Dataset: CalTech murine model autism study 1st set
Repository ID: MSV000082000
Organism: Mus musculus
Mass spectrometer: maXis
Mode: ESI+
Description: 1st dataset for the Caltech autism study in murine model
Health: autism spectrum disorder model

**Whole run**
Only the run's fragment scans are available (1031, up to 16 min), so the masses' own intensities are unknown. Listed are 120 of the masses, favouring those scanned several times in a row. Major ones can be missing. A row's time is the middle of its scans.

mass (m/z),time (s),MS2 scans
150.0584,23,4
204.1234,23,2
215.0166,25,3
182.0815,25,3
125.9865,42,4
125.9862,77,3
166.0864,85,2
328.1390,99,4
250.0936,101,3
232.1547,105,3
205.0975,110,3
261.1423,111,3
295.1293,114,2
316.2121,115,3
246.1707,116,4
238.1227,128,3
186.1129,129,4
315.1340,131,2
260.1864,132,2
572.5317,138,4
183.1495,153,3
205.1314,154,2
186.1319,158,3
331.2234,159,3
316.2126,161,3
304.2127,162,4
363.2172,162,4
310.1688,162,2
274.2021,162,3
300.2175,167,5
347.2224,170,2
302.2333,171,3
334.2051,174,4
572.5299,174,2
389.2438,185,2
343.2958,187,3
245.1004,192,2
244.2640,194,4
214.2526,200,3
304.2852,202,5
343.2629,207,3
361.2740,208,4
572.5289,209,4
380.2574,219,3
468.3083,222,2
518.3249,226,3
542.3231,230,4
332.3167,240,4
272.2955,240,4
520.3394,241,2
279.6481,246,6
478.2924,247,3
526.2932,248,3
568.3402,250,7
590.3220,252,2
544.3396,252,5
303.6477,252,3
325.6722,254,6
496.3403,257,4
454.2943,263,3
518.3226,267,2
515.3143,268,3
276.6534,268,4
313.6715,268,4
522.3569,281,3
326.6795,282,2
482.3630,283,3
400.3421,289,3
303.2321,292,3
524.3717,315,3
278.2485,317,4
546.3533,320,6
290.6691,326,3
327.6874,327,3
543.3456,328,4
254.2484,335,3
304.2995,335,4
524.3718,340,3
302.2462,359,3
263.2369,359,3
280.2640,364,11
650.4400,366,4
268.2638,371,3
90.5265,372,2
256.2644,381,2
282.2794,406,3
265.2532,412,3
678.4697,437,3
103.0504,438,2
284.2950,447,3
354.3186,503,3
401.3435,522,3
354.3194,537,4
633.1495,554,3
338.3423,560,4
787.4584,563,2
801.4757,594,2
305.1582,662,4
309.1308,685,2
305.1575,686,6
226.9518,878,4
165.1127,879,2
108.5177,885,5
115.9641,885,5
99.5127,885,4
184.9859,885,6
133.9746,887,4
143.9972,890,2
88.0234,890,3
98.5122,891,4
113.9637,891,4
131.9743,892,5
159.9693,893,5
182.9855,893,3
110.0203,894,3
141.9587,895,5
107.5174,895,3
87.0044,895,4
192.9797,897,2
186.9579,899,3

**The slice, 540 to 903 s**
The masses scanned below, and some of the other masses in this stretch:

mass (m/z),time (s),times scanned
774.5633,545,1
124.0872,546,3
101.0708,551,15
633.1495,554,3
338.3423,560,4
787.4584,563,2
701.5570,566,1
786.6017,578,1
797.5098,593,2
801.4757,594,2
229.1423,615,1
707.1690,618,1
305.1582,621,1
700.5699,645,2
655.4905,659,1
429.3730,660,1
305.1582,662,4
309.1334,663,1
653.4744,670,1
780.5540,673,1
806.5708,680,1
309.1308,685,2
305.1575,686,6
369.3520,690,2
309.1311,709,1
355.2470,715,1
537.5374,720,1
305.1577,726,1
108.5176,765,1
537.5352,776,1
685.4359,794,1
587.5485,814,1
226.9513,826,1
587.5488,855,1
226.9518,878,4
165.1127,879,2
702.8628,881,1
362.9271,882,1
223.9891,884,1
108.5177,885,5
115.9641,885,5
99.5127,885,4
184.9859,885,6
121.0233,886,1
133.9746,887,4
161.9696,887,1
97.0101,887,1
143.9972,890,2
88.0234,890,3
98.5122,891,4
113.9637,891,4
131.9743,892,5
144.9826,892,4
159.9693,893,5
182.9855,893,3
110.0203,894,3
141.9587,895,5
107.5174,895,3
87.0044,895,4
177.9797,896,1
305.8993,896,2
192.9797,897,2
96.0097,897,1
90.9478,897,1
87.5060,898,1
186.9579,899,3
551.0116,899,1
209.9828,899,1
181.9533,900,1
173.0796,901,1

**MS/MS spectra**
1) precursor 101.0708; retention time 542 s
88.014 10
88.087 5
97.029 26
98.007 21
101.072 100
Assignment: Tentative composition C4H9N2O+. A better scan would help confirm this.

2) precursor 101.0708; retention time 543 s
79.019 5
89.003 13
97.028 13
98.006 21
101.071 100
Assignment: Tentative composition C4H9N2O+. A better scan would help confirm this.

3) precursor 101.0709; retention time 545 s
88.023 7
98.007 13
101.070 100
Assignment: Ion formula C4H9N2O+; adduct and structure open. A better scan would help confirm this.

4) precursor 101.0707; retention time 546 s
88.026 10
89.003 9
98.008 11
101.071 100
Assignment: Tentative composition C4H9N2O+. A better scan would help confirm this.

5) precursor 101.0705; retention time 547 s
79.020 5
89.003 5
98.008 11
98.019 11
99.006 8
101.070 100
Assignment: Tentative composition C4H9N2O+.

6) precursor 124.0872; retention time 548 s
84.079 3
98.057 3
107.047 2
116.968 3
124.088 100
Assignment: Tentative composition C6H10N3+. A better scan would help confirm this.

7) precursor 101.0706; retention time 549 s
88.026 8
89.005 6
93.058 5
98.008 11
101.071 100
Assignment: Tentative composition C4H9N2O+. A better scan would help confirm this.

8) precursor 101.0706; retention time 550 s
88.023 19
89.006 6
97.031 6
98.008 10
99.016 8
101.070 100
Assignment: Tentative composition C4H9N2O+.

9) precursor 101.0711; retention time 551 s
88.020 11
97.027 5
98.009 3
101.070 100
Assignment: Tentative composition C4H9N2O+.

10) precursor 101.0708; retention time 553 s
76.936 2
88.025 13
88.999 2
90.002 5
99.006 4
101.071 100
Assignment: Ion C4H9N2O+, likely [M+H]+ of C4H8N2O; structure open.

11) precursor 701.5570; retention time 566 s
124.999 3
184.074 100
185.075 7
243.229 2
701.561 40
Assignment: [M+H]+ of SM 34:2;O2, C39H77N2O6P (rule-based lipid annotation).
Peak formulas, by exact mass: 701.561 = C39H78N2O6P+ (precursor); 184.074 = C5H15NO4P+

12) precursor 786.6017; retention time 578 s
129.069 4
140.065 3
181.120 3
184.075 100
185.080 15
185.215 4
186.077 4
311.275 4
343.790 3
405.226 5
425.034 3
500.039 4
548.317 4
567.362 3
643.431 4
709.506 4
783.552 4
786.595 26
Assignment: Level 3: PC 36:2 | C44H84NO8P | [M+H]+.

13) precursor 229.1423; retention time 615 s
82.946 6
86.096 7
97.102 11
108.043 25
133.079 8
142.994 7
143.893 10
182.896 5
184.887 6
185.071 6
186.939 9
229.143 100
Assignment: Low-mass fragments fit 97.102 C7H13+, 86.096 C5H12N+. Possible markers: 86.096 (leucine or isoleucine immonium). Formula: undetermined. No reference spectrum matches.

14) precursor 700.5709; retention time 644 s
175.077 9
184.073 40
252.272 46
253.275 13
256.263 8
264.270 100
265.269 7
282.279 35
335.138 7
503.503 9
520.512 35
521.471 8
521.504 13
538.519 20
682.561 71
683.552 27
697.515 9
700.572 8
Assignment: Fragments are those of a hexosylceramide. Mass fits HexCer 18:1;O2/16:0, C40H77NO8, as [M+H]+.
Peak formulas, by exact mass: 700.572 = C40H78NO8+ (precursor); 682.561 = C40H76NO7+ (loss of H2O); 538.519 = C34H68NO3+; 521.504 = C38H65+; 521.471 = C37H61O+; 520.512 = C34H66NO2+; 282.279 = C18H36NO+; 264.270 = C18H34N+; 256.263 = C16H34NO+; 175.077 = C11H11O2+

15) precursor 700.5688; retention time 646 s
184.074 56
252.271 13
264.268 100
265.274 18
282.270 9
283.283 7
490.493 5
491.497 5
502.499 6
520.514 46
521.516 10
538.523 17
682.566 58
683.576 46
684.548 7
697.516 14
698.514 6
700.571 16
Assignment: Lipid: HexCer 18:1;O2/16:0 (C40H77NO8, [M+H]+).
Peak formulas, by exact mass: 700.571 = C40H78NO8+ (precursor); 682.566 = C40H76NO7+ (loss of H2O); 538.523 = C34H68NO3+; 502.499 = C34H64NO+; 264.268 = C18H34N+

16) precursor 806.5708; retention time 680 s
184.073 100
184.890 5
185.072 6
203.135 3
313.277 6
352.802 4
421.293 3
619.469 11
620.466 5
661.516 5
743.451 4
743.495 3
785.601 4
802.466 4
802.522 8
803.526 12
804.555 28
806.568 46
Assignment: Level 3: PC 38:6 | C46H80NO8P | [M+H]+.
Peak formulas, by exact mass: 806.568 = C46H81NO8P+ (precursor); 620.466 = C33H67NO7P+; 619.469 = C34H68O7P+; 184.073 = C5H15NO4P+

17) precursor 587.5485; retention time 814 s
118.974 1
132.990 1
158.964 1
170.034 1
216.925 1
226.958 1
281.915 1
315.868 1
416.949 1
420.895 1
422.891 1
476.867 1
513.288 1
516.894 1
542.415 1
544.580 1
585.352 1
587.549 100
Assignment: Tentative composition C36H72N2NaO2+. Another ion of the same compound would help confirm this.

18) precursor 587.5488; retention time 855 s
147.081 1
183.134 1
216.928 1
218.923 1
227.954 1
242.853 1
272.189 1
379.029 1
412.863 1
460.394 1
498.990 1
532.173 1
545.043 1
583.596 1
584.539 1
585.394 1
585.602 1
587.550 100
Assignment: Ion formula C36H72N2NaO2+; adduct and structure open. Another ion of the same compound would help confirm this.

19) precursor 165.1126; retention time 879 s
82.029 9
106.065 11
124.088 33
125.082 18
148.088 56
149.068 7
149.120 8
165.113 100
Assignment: Tentative composition C8H13N4+.
Peak formulas, by exact mass: 165.113 = C8H13N4+ (precursor); 148.088 = C8H10N3+ (loss of NH3); 125.082 = C5H9N4+ (loss of C3H4); 124.088 = C6H10N3+ (loss of C2H3N); 106.065 = C7H8N+ (loss of CH5N3)

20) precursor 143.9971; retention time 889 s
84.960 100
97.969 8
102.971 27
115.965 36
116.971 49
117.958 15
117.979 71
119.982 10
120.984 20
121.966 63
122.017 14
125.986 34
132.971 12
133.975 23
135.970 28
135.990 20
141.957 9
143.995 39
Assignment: Likely inorganic or metal-containing ion.

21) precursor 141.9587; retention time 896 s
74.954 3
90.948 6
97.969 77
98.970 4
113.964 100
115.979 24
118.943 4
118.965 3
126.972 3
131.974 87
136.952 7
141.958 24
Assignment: Likely inorganic or metal-containing ion.

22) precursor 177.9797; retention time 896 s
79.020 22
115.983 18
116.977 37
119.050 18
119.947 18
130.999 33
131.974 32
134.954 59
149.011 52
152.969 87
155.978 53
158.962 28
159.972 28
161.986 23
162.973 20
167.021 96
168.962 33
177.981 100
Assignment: Precursor loses CH2O2 to 131.974. Formula: undetermined. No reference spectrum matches.

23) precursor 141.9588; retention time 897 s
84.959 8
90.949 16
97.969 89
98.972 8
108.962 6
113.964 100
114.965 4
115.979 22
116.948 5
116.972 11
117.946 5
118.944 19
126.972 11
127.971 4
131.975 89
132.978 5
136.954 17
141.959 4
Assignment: Likely inorganic or metal-containing ion.

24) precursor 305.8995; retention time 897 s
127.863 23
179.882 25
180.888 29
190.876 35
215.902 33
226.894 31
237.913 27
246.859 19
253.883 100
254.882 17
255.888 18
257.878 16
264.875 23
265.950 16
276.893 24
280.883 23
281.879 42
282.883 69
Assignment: Likely inorganic or metal-containing ion.

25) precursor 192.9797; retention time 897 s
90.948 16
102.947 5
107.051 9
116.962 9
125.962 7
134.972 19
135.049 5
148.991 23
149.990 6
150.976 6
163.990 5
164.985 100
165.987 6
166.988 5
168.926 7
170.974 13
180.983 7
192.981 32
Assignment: Likely inorganic or metal-containing ion. A better scan would help confirm this.

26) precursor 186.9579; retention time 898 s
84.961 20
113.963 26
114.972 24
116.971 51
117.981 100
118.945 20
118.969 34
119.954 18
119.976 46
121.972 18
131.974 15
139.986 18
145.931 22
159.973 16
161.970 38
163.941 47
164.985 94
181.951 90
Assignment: Likely inorganic or metal-containing ion.

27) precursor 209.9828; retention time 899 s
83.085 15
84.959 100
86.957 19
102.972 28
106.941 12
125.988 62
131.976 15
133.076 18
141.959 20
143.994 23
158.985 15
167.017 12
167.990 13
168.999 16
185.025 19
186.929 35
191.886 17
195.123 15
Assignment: Formula: undetermined. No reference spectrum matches.

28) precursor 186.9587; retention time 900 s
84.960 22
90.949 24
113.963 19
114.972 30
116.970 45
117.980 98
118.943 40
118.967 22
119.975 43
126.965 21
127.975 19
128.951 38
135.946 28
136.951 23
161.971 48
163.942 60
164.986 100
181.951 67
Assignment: Likely inorganic or metal-containing ion.

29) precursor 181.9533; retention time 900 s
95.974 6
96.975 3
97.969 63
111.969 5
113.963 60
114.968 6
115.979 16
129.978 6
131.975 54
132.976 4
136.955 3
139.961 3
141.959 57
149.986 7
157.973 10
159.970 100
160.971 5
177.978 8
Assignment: Likely inorganic or metal-containing ion.

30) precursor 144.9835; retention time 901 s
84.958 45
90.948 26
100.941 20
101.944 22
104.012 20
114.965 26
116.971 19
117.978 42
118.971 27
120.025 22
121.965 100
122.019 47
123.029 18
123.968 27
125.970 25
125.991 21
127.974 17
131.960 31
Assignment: Tentative composition C5H2N2NaS+. Some main peaks are unassigned, so the spectrum may be mixed.

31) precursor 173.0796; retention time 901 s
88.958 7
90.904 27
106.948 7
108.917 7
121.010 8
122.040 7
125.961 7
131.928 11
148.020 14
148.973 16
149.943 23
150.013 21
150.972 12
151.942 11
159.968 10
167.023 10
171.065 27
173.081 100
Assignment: Tentative composition C8H13O4+. The call may need more than this one scan. Some main peaks are unassigned, so the spectrum may be mixed.

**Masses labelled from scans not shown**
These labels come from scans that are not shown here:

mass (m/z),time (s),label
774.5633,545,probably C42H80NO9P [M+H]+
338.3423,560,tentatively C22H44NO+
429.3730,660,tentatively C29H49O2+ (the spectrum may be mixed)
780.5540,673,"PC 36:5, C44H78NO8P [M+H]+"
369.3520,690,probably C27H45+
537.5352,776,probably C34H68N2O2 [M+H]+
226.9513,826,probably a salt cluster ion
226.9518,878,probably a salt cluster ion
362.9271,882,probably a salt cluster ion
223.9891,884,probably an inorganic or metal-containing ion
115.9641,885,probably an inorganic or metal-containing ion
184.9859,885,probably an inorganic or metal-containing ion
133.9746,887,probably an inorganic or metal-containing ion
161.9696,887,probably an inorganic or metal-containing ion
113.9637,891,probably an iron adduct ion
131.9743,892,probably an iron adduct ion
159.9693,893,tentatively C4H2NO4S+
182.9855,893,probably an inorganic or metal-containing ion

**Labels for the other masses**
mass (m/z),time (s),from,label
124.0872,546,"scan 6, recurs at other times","tentatively C6H10N3+ (perhaps background, or a peak's tail)"
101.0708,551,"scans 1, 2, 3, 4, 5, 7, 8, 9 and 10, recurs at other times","probably C4H8N2O [M+H]+ (perhaps background, or a peak's tail)"
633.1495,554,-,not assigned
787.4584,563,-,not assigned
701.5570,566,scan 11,"SM 34:2;O2, C39H77N2O6P [M+H]+"
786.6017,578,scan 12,"PC 36:2, C44H84NO8P [M+H]+"
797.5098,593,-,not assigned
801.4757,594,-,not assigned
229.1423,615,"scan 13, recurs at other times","not assigned (perhaps background, or a peak's tail)"
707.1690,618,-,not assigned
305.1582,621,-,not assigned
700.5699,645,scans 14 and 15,"HexCer 18:1;O2/16:0, C40H77NO8 [M+H]+"
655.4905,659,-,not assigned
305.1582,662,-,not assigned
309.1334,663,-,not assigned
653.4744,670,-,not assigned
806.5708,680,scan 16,"PC 38:6, C46H80NO8P [M+H]+"
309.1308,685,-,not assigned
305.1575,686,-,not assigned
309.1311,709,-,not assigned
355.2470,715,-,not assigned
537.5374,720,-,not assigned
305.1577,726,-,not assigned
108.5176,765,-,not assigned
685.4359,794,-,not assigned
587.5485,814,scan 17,tentatively C36H72N2NaO2+
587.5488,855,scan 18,probably C36H72N2NaO2+
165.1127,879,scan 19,tentatively C8H13N4+
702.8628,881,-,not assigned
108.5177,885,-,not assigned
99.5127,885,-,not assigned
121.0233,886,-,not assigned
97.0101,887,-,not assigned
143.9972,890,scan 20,probably an inorganic or metal-containing ion
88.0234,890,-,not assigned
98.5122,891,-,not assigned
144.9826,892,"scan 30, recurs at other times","tentatively C5H2N2NaS+ (the spectrum may be mixed) (perhaps background, or a peak's tail)"
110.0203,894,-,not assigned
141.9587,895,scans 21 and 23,probably an inorganic or metal-containing ion
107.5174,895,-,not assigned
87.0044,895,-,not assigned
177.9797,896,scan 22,not assigned
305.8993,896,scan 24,probably an inorganic or metal-containing ion
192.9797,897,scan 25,probably an inorganic or metal-containing ion
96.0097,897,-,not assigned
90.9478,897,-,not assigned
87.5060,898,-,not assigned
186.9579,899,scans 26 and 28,probably an inorganic or metal-containing ion
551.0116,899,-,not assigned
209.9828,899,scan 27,not assigned
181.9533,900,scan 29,probably an inorganic or metal-containing ion
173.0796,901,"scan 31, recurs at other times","tentatively C8H13O4+ (the spectrum may be mixed) (perhaps background, or a peak's tail)"